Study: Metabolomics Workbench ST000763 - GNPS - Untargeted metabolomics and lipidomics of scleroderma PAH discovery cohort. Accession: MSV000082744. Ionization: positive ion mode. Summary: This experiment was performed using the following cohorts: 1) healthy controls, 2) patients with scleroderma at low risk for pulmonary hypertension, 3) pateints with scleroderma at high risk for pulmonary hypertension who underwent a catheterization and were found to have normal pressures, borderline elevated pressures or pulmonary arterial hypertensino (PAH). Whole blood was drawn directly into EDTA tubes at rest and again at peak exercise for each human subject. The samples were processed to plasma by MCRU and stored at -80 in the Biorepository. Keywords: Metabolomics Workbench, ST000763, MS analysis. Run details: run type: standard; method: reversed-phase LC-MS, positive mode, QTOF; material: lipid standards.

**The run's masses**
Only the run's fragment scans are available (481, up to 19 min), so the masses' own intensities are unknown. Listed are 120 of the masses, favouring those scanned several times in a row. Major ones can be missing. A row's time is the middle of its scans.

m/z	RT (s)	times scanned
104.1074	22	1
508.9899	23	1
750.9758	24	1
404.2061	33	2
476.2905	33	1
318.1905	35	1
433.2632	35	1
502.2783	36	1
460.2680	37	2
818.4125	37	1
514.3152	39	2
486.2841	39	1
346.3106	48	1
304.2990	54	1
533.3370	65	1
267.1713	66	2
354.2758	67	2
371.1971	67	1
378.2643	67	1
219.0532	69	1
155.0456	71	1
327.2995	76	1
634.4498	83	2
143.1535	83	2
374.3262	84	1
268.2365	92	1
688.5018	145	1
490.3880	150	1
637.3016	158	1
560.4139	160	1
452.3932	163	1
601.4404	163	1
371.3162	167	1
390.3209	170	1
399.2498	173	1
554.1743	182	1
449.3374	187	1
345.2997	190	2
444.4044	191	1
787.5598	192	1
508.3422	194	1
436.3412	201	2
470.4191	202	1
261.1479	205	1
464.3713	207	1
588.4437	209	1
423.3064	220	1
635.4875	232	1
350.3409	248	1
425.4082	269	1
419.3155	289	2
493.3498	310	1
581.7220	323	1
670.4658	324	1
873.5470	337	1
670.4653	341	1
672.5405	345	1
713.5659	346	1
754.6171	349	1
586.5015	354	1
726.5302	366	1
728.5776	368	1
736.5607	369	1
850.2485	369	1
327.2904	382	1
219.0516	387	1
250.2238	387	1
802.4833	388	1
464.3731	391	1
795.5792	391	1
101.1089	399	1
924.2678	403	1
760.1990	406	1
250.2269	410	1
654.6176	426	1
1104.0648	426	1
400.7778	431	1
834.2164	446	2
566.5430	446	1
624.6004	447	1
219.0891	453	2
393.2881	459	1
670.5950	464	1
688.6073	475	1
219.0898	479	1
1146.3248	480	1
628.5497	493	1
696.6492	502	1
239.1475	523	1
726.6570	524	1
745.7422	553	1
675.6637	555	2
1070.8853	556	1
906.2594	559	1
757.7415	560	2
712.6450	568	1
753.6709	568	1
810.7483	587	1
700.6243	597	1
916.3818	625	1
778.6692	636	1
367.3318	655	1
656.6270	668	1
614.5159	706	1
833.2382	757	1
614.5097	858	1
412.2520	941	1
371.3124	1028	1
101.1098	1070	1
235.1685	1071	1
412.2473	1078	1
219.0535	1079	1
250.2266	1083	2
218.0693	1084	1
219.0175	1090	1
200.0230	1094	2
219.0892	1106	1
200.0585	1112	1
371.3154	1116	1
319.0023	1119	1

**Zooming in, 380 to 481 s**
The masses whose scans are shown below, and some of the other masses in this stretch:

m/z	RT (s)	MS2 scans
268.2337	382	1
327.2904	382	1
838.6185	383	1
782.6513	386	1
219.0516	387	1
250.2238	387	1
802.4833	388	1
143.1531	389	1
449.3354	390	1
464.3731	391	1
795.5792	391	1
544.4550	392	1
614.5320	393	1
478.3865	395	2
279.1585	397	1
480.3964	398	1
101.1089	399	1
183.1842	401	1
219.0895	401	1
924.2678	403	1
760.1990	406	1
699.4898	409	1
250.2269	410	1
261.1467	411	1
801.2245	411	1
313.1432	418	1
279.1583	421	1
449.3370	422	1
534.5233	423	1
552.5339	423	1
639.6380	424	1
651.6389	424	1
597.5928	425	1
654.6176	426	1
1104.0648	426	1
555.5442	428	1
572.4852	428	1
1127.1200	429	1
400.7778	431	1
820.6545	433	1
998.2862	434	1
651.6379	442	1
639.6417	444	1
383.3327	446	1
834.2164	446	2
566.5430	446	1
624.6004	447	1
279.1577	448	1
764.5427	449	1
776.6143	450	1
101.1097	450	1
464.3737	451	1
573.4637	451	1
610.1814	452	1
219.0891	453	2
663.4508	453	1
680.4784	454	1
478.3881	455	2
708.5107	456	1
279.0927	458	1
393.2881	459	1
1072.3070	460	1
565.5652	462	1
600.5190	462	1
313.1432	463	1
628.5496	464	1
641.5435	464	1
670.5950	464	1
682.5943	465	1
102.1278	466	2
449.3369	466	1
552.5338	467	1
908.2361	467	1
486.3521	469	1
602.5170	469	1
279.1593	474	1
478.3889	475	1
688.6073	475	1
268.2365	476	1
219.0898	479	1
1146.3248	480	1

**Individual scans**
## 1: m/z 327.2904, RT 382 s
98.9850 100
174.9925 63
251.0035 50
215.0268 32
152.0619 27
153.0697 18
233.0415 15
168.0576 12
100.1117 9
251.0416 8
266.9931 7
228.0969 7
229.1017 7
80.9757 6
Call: By mass alone: 100.1117 C6H14N+. No formula scored well. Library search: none.

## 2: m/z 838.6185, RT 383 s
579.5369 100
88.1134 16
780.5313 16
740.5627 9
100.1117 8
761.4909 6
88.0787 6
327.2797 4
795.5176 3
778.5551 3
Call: By mass alone: 100.1117 C6H14N+, 88.1134 C5H14N+. No formula scored well. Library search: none.

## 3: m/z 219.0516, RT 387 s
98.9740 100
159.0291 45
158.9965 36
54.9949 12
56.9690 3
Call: Likely metal adduct ion. Confidence 0.60.

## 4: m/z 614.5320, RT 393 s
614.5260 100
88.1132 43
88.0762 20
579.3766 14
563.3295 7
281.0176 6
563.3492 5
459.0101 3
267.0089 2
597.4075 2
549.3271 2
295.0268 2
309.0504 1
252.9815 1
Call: By mass alone: 88.1132 C5H14N+, 88.0762 C4H10NO+. No formula scored well. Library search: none.

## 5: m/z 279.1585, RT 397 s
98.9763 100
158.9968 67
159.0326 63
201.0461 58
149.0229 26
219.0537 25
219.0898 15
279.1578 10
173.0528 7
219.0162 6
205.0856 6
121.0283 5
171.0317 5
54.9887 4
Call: Reads as calcium adduct ion (CaC10H27N2O4+). Confidence 0.73.

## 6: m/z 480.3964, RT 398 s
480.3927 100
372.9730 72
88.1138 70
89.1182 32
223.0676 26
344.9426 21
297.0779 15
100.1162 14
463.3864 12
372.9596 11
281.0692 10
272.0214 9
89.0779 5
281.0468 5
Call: Tentative composition C29H52NO4+. What was isolated is the M+2 isotope of that ion.

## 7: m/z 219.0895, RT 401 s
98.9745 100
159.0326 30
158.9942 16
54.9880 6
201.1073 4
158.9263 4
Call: Likely metal adduct ion. Confidence 0.71.

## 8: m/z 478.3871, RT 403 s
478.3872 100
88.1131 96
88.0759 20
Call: Tentative composition C29H52NO4+. Confidence 0.87.

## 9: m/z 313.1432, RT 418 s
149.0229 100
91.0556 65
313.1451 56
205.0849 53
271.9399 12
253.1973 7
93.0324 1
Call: [M+H]+ of C19H20O4; probably Benzyl butyl phthalate, CCCCOC(=O)c1ccccc1C(=O)OCc1ccccc1 or a near isomer. Confidence 0.81. Likely class: Benzene and substituted derivatives.
Chance of each structure for C19H20O4 [M+H]+:
Benzyl butyl phthalate, CCCCOC(=O)c1ccccc1C(=O)OCc1ccccc1, p=0.45
not listed, p=0.55

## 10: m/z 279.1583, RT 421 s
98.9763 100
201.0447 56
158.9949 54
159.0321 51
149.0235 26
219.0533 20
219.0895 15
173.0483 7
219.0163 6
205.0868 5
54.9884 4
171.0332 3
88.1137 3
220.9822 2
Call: Reads as calcium adduct ion (CaC10H27N2O4+). Confidence 0.73.

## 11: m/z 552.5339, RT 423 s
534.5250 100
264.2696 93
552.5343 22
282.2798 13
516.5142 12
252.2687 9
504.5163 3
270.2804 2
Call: ceramide; Cer 18:1;O2/17:0; C35H69NO3; [M+H]+.

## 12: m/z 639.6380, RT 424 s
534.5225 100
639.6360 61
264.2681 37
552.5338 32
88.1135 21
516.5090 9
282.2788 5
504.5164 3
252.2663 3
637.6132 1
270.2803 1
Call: Ranked ion formulas (unconfirmed): C40H83N2O3+ 0.18. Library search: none.

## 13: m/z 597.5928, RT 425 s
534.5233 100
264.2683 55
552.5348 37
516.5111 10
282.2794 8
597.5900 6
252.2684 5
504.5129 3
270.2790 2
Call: Precursor loses C2H7N to 552.5348. Probably Cer 37:1;O2, C37H73NO3, as [M+NH4]+. Confidence 0.81.

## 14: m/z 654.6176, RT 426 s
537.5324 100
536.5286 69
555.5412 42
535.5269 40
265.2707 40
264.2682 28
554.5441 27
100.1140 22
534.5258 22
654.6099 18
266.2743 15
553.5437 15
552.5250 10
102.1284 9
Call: Likely inorganic or metal-containing ion. Confidence 0.80.

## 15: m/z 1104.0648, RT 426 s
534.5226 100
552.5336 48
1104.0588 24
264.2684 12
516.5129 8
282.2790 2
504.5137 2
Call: Elutes with scan 11, and the two masses fit one molecule, C35H69NO3, as [M+H]+ there and [2M+H]+ here. The ion is then C70H139N2O6+.

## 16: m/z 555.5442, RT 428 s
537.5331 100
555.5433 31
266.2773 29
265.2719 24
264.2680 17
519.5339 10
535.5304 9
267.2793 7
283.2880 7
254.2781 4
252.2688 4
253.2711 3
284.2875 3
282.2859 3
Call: Precursor loses H2O to 537.5331. Ranked ion formulas (unconfirmed): C34H71N2O3+ 0.90. Top candidate: [M+H]+ of C34H70N2O3. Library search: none.

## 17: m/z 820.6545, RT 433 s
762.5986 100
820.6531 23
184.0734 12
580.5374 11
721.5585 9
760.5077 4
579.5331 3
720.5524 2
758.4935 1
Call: Tentative composition C49H91NO6P+. Another ion of the same compound would help confirm this. Confidence 0.52.

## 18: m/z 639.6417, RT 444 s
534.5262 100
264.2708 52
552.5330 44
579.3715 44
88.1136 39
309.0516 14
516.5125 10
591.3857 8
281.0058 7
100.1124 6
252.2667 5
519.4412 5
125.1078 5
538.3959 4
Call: By mass alone: 100.1124 C6H14N+. Ranked ion formulas (unconfirmed): C40H83N2O3+ 0.14. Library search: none.

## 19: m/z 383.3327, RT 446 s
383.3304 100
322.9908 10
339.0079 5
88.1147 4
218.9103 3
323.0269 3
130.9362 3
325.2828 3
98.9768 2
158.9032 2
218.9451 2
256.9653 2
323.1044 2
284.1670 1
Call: Tentative composition C27H43O+. The call may need more than this one scan.

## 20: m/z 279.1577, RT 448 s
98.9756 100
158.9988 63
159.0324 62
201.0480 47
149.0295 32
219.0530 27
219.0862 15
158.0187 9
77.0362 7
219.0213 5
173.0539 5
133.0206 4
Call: Reads as calcium adduct ion (CaC10H27N2O4+). Confidence 0.73.

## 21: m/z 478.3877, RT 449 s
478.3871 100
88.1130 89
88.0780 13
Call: Tentative composition C29H52NO4+. Confidence 0.74.

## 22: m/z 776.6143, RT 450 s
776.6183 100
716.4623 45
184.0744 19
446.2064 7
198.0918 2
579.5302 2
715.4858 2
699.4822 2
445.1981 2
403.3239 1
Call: Tentative composition C43H87NO8P+. This scan alone may not settle the call.

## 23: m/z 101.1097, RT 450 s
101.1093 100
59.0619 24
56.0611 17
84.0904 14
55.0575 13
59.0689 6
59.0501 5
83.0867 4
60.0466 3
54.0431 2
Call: Precursor loses C3H6 to 59.0619. No formula scored well. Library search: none.

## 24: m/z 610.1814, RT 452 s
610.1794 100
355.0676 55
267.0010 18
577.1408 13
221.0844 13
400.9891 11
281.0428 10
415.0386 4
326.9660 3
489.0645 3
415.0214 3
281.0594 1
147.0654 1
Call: Likely siloxane background ion. Confidence 0.95.

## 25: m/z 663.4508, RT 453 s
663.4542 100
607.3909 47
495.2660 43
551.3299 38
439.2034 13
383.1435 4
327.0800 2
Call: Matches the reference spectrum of Tris(2,4-di-tert-butylphenyl)phosphate. Formula C42H63O4P, ion [M+H]+, structure C(C)(C)(C)c1cc(C(C)(C)C)ccc1OP(=O)(Oc1ccc(C(C)(C)C)cc1C(C)(C)C)Oc1ccc(C(C)(C)C)cc1C(C)(C)C. Belongs to Organic phosphoric acids and derivatives.

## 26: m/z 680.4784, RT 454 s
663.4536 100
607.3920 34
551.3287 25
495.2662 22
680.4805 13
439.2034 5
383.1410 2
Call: Comes out with scan 25, and together they fit one molecule, C42H63O4P, as [M+H]+ there and [M+NH4]+ here. Precursor loses NH3 to 663.4536. [M+NH4]+ of C42H63O4P, probably Tris(2,4-di-tert-butylphenyl)phosphate, CC(C)(C)c1ccc(OP(=O)(Oc2ccc(C(C)(C)C)cc2C(C)(C)C)Oc2ccc(C(C)(C)C)cc2C(C)(C)C)c(C(C)(C)C)c1. Confidence 0.73. Likely class: Organic phosphoric acids and derivatives.
Chance of each structure for C42H63O4P [M+NH4]+:
Tris(2,4-di-tert-butylphenyl)phosphate, CC(C)(C)c1ccc(OP(=O)(Oc2ccc(C(C)(C)C)cc2C(C)(C)C)Oc2ccc(C(C)(C)C)cc2C(C)(C)C)c(C(C)(C)C)c1, p=0.73
tris(3,5-ditert-butylphenyl) phosphate, CC(C)(C)c1cc(OP(=O)(Oc2cc(C(C)(C)C)cc(C(C)(C)C)c2)Oc2cc(C(C)(C)C)cc(C(C)(C)C)c2)cc(C(C)(C)C)c1, p=0.04
not listed, p=0.23

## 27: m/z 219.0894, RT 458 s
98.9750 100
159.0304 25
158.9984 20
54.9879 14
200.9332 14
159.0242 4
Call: Likely metal adduct ion. Confidence 0.71.

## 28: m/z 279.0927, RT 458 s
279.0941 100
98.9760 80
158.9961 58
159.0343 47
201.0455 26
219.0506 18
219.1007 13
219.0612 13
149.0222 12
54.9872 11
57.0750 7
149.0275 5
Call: Precursor loses C6H6 to 201.0455. The ion is C18H16OP+. Some main peaks are unassigned, so the spectrum may be mixed.

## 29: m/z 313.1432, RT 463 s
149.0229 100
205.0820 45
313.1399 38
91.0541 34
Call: [M+H]+ of C19H20O4; probably Benzyl butyl phthalate, CCCCOC(=O)c1ccccc1C(=O)OCc1ccccc1 or a near isomer. Confidence 0.81. Likely class: Benzene and substituted derivatives.
Chance of each structure for C19H20O4 [M+H]+:
Benzyl butyl phthalate, CCCCOC(=O)c1ccccc1C(=O)OCc1ccccc1, p=0.45
not listed, p=0.55

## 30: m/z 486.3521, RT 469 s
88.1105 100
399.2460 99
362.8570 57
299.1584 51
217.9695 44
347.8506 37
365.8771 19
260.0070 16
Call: Tentative composition C28H49NNaO4+. Another ion of the same compound would help confirm this.

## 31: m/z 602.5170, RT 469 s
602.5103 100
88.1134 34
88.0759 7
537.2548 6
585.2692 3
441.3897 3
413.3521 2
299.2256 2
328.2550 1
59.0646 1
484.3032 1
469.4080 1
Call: By mass alone: 88.1134 C5H14N+, 88.0759 C4H10NO+. No formula scored well. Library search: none.

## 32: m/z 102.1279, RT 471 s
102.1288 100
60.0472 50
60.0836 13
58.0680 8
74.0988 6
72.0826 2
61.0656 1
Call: Tentative composition C6H16N+.

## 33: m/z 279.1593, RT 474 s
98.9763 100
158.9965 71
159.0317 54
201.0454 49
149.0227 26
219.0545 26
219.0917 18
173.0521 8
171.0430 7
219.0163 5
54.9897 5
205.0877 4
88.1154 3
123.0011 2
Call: Reads as calcium adduct ion (CaC10H27N2O4+). Confidence 0.73.

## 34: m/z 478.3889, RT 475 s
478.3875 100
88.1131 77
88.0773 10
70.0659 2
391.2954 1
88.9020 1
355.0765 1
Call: The ion is C29H52NO4+. This scan alone may not settle the call. Confidence 0.94.

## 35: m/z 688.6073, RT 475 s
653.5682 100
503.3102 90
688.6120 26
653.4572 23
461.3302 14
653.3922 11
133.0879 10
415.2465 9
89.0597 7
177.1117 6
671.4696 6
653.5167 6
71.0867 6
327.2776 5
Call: Precursor loses H2O + NH3 to 653.5682. By mass alone: 89.0597 C4H9O2+, 71.0867 C5H11+. No formula scored well. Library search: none.

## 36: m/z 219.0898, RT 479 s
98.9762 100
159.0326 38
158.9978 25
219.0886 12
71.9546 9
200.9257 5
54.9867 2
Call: Likely metal adduct ion. Confidence 0.71.

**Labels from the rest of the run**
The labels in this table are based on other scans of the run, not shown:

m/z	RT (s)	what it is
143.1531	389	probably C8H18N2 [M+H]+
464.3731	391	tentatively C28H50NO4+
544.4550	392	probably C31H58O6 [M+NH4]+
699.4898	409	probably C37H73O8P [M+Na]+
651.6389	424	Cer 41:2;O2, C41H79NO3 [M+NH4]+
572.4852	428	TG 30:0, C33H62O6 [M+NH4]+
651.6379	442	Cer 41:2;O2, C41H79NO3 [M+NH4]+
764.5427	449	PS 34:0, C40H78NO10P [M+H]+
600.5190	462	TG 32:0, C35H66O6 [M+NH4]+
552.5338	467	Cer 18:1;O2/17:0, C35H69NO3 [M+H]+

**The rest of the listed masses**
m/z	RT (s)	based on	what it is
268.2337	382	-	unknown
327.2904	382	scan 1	unknown
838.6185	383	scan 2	unknown
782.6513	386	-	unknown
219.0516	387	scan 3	probably a metal adduct ion
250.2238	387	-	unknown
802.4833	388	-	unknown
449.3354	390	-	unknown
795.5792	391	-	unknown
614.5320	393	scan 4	unknown
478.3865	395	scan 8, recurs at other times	tentatively C29H52NO4+ (perhaps background, or a peak's tail)
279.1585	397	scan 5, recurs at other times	probably a calcium adduct ion (perhaps background, or a peak's tail)
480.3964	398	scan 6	perhaps an isotope peak of C29H52NO4+
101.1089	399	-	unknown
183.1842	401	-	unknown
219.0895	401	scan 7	probably a metal adduct ion
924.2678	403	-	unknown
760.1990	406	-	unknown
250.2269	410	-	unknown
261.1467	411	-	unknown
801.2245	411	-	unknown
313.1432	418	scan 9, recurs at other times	likely Benzyl butyl phthalate or an isomer, C19H20O4 [M+H]+, usually a lab contaminant (perhaps background, or a peak's tail)
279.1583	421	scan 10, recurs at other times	probably a calcium adduct ion (perhaps background, or a peak's tail)
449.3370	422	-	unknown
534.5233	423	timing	probably [M+H-H2O]+ of the molecule that gives 552.5339 (Cer 18:1;O2/17:0)
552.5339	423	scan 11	Cer 18:1;O2/17:0, C35H69NO3 [M+H]+
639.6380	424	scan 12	unknown
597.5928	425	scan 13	likely Cer 37:1;O2, C37H73NO3 [M+NH4]+
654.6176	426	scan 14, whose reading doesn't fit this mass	unknown
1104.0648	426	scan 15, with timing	probably [2M+H]+ of the molecule that gives 552.5339 (Cer 18:1;O2/17:0)
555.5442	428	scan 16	unknown
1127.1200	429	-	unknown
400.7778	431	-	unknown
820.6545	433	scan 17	tentatively C49H91NO6P+
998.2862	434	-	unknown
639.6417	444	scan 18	unknown
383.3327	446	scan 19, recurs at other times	tentatively C27H43O+ (perhaps background, or a peak's tail)
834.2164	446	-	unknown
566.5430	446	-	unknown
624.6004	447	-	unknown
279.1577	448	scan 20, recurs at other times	probably a calcium adduct ion (perhaps background, or a peak's tail)
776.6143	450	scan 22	tentatively C43H87NO8P+
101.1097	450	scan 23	unknown
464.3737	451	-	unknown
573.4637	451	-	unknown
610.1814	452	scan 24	probably a siloxane background ion
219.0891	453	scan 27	probably a metal adduct ion
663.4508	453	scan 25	putatively Tris(2,4-di-tert-butylphenyl)phosphate, C42H63O4P [M+H]+, usually a lab contaminant
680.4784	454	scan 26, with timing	probably [M+NH4]+ of the molecule that gives 663.4508 (putatively Tris(2,4-di-tert-butylphenyl)phosphate), usually a lab contaminant
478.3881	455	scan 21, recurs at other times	tentatively C29H52NO4+ (perhaps background, or a peak's tail)
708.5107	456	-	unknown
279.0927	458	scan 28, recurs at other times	probably C18H16OP+ (the spectrum may be mixed) (perhaps background, or a peak's tail)
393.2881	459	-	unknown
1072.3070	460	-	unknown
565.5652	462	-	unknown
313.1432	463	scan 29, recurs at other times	likely Benzyl butyl phthalate or an isomer, C19H20O4 [M+H]+, usually a lab contaminant (perhaps background, or a peak's tail)
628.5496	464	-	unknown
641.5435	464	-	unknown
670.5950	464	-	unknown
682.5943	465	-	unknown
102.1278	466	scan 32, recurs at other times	tentatively C6H16N+ (perhaps background, or a peak's tail)
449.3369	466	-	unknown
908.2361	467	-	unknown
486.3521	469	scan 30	tentatively C28H49NNaO4+
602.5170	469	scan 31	unknown
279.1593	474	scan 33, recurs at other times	probably a calcium adduct ion (perhaps background, or a peak's tail)
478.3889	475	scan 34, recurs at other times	probably C29H52NO4+ (perhaps background, or a peak's tail)
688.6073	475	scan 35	unknown
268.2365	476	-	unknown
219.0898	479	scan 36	probably a metal adduct ion
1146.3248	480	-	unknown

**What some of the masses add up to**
- At 423 s, 3 masses probably come from one molecule, Cer 18:1;O2/17:0 (C35H69NO3): 552.5339 [M+H]+, 534.5233 [M+H-H2O]+ and 1104.0648 [2M+H]+.
- At 453 s, 2 masses probably come from one molecule, putatively Tris(2,4-di-tert-butylphenyl)phosphate (C42H63O4P), usually a lab contaminant: 663.4508 [M+H]+ and 680.4784 [M+NH4]+.